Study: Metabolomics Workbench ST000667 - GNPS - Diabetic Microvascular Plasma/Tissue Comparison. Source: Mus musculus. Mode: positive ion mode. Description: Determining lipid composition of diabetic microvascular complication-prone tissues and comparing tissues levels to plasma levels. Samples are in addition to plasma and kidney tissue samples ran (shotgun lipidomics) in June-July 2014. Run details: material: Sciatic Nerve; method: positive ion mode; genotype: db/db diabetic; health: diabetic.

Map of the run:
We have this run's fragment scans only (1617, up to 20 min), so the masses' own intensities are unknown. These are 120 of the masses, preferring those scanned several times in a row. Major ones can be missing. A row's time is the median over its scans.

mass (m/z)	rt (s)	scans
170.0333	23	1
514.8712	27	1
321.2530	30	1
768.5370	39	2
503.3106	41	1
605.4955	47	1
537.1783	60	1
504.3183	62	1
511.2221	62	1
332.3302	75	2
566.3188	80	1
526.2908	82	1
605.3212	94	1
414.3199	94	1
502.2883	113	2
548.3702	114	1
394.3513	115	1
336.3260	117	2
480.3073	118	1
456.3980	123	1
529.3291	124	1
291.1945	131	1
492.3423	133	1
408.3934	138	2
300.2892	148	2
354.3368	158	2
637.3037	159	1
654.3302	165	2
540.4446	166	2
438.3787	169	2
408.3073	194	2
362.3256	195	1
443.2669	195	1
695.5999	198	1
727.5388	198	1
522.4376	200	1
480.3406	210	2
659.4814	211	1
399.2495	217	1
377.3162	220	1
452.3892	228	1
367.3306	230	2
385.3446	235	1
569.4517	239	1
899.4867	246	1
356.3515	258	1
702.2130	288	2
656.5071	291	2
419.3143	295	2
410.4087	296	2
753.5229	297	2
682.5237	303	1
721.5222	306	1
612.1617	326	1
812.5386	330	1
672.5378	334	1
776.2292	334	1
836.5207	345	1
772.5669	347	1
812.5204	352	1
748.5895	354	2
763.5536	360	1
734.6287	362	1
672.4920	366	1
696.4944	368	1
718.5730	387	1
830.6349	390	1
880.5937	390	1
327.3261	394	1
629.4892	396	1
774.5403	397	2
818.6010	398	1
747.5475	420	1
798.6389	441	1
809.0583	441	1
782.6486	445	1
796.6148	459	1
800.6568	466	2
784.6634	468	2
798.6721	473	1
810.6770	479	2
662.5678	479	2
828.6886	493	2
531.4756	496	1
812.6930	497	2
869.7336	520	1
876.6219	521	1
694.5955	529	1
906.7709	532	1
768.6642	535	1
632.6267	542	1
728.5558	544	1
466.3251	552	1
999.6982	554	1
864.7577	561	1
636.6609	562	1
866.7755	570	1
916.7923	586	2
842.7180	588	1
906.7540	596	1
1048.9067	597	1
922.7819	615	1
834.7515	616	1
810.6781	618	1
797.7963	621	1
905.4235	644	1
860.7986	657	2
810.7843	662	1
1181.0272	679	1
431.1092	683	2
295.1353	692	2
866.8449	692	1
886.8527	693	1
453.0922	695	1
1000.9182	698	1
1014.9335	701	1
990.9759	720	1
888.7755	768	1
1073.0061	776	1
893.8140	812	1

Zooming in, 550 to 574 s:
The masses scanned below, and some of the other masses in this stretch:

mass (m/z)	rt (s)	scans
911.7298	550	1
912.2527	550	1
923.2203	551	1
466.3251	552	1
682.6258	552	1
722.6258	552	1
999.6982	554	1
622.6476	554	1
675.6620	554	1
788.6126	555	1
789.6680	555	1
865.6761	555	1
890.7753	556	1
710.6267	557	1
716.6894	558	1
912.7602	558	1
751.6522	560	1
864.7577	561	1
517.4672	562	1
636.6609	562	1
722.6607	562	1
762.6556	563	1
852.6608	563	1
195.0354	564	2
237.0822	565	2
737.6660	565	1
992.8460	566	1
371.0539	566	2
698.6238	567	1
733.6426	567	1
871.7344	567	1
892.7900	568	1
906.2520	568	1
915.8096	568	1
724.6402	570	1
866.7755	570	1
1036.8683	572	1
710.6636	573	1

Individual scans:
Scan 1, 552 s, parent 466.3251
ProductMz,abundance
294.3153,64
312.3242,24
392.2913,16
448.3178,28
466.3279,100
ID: Ion C23H49NO6P+, likely [M+H]+ of C23H48NO6P; structure open.
Annotated peaks:
294.3153 C20H40N+
312.3242 C20H42NO+
392.2913 C20H43NO4P+ (loss of C3H6O2)
448.3178 C23H47NO5P+ (loss of H2O)
466.3279 C23H49NO6P+ (precursor)

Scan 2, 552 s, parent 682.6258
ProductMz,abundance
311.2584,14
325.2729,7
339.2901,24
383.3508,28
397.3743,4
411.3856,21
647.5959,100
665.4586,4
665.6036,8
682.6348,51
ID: Ion C42H84NO5+, likely [M+NH4]+ of C42H80O5; structure open.
Annotated peaks:
311.2584 C19H35O3+
325.2729 C20H37O3+
339.2901 C21H39O3+
383.3508 C24H47O3+
411.3856 C26H51O3+
647.5959 C42H79O4+ (loss of H2O + NH3)
665.6036 C42H81O5+ (loss of NH3)
682.6348 C42H84NO5+ (precursor)

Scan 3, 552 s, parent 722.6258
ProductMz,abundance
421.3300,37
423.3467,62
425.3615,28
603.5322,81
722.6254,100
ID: Ion C44H84NO6+, likely [M+NH4]+ of C44H80O6; structure open.
Annotated peaks:
421.3300 C26H45O4+
423.3467 C26H47O4+
425.3615 C26H49O4+
603.5322 C39H71O4+
722.6254 C44H84NO6+ (precursor)

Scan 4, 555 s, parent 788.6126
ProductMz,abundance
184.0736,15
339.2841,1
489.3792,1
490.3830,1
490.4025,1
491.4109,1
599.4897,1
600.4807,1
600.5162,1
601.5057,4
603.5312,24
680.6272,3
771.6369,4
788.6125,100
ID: [M+H]+ of PC 36:1, C44H86NO8P (rule-based lipid annotation).
Annotated peaks:
184.0736 C5H15NO4P+
491.4109 C31H55O4+
603.5312 C39H71O4+
788.6125 C44H87NO8P+ (precursor)

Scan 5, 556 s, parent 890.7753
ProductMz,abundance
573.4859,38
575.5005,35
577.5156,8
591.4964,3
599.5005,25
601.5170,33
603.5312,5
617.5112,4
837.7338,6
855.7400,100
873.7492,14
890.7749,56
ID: Ion C55H104NO7+, likely [M+NH4]+ of C55H100O7; structure open.
Annotated peaks:
573.4859 C37H65O4+
575.5005 C37H67O4+
577.5156 C37H69O4+
601.5170 C39H69O4+
603.5312 C39H71O4+
837.7338 C55H97O5+ (loss of 2 H2O + NH3)
855.7400 C55H99O6+ (loss of H2O + NH3)
873.7492 C55H101O7+ (loss of NH3)
890.7749 C55H104NO7+ (precursor)

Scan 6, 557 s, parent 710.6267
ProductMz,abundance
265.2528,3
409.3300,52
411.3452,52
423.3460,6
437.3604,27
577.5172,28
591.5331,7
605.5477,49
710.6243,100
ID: [M+NH4]+ of TG 40:1, C43H80O6 (rule-based lipid annotation).
Annotated peaks:
265.2528 C18H33O+
409.3300 C25H45O4+
411.3452 C25H47O4+
423.3460 C26H47O4+
437.3604 C27H49O4+
577.5172 C37H69O4+
591.5331 C38H71O4+
605.5477 C39H73O4+
710.6243 C43H84NO6+ (precursor)

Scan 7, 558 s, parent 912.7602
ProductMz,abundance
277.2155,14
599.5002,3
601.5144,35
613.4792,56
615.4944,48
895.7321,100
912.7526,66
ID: [M+NH4]+ of C57H98O7. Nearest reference: TG 54:6;O; the fit is partial.
Annotated peaks:
277.2155 C18H29O2+
613.4792 C39H65O5+
615.4944 C39H67O5+
895.7321 C57H99O7+ (loss of NH3)

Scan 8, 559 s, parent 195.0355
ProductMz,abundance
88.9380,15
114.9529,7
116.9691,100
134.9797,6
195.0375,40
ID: Likely inorganic or metal-containing ion.

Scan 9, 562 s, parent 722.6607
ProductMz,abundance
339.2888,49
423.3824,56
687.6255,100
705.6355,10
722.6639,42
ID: Lipid: DG 18:1_24:1 (C45H84O5, [M+NH4]+).
Annotated peaks:
339.2888 C21H39O3+
423.3824 C27H51O3+
687.6255 C45H83O4+ (loss of H2O + NH3)
705.6355 C45H85O5+ (loss of NH3)
722.6639 C45H88NO5+ (precursor)

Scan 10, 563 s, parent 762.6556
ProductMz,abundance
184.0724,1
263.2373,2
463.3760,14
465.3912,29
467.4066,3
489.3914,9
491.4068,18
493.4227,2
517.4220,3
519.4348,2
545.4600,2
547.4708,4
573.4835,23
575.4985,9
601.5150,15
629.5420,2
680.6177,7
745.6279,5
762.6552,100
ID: Ion formula C47H88NO6+; adduct and structure open. Likely class: Glycerolipids.
Annotated peaks:
263.2373 C18H31O+
463.3760 C29H51O4+
465.3912 C29H53O4+
467.4066 C29H55O4+
489.3914 C31H53O4+
491.4068 C31H55O4+
493.4227 C31H57O4+
517.4220 C33H57O4+
545.4600 C35H61O4+
547.4708 C35H63O4+
573.4835 C37H65O4+
601.5150 C39H69O4+
680.6177 C42H82NO5+ (loss of C5H6O)
762.6552 C47H88NO6+ (precursor)

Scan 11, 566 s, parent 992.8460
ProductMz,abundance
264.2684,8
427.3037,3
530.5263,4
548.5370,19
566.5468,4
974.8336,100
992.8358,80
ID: Ion C60H114NO9+, likely [M+H]+ of C60H113NO9; structure open.
Annotated peaks:
264.2684 C18H34N+
548.5370 C36H70NO2+
974.8336 C60H112NO8+ (loss of H2O)
Structure candidates for C60H113NO9 [M+H]+, most likely first:
CCCCCCCCC=CCCCCCCCC(=O)OCC1OC(OCC(NC(=O)CCCCCCCCCCCCCCCCC)C(O)C=CCCCCCCCCCCCCC)C(O)C(O)C1O (in silico) 0.09
CCCCCCC=CCCCCCCCCCC(=O)OC1C(OCC(NC(=O)CCCCCCCCCCCCCCCCC)C(O)C=CCCCCCCCCCCCCC)OC(CO)C(O)C1O (in silico) 0.06
something else 0.85

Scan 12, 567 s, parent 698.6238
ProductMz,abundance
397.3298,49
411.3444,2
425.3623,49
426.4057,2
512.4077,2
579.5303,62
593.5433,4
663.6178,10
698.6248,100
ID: Tentative composition C42H84NO6+.
Annotated peaks:
397.3298 C24H45O4+
425.3623 C26H49O4+
698.6248 C42H84NO6+ (precursor)

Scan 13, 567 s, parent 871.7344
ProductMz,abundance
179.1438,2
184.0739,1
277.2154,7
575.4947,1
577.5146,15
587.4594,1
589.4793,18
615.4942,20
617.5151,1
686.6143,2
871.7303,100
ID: Tentative composition C53H100NaO7+.
Annotated peaks:
179.1438 C12H19O+
577.5146 C35H70NaO4+
615.4942 C37H68NaO5+
871.7303 C53H100NaO7+ (precursor)

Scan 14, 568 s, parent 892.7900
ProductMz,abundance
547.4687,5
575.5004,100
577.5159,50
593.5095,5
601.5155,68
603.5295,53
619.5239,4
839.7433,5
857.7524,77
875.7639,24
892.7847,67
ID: Formula only (level 4): ion C55H106NO7+; adduct uncertain.
Annotated peaks:
547.4687 C35H63O4+
575.5004 C37H67O4+
577.5159 C37H69O4+
839.7433 C55H99O5+ (loss of 2 H2O + NH3)
875.7639 C55H103O7+ (loss of NH3)

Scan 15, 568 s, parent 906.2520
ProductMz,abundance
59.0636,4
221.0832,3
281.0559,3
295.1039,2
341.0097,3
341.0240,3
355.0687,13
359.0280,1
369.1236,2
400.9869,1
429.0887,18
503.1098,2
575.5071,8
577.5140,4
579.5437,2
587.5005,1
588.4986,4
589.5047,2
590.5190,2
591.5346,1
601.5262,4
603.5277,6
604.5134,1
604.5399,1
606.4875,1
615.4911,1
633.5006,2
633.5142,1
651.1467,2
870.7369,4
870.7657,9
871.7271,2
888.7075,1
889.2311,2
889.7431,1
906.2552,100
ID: Likely siloxane background ion. This scan alone may not settle the call.

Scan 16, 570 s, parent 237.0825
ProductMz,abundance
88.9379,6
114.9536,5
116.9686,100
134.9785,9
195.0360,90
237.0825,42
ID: Likely inorganic or metal-containing ion.

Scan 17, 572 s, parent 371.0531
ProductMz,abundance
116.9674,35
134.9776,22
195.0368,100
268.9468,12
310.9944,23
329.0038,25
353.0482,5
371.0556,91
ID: Likely metal adduct ion. This scan alone may not settle the call.

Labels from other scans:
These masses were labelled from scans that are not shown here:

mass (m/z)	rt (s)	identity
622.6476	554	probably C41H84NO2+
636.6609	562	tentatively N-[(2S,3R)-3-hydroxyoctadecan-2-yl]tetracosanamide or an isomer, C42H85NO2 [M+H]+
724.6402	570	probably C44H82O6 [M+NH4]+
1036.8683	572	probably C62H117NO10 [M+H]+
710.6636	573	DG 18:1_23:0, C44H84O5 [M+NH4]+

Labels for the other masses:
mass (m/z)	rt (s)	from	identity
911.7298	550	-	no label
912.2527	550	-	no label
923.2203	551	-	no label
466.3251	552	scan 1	probably C23H48NO6P [M+H]+
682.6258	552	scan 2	probably C42H80O5 [M+NH4]+
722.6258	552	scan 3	probably C44H80O6 [M+NH4]+
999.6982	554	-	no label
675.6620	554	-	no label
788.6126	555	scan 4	PC 36:1, C44H86NO8P [M+H]+
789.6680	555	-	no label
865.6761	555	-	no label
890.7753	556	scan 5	probably C55H100O7 [M+NH4]+
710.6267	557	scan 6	TG 40:1, C43H80O6 [M+NH4]+
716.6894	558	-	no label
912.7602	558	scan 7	tentatively TG 54:6;O or an isomer, C57H98O7 [M+NH4]+
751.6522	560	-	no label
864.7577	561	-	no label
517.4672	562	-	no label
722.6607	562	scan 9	DG 18:1_24:1, C45H84O5 [M+NH4]+
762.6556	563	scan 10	C47H88NO6+
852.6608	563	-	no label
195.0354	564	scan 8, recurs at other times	probably an inorganic or metal-containing ion (perhaps background, or a peak's tail)
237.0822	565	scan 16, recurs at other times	probably an inorganic or metal-containing ion (perhaps background, or a peak's tail)
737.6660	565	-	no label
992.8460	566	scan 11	probably C60H113NO9 [M+H]+
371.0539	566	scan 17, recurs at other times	probably a metal adduct ion (perhaps background, or a peak's tail)
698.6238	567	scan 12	tentatively C42H84NO6+
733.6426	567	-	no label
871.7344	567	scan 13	tentatively C53H100NaO7+
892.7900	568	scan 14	C55H106NO7+
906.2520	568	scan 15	probably a siloxane background ion
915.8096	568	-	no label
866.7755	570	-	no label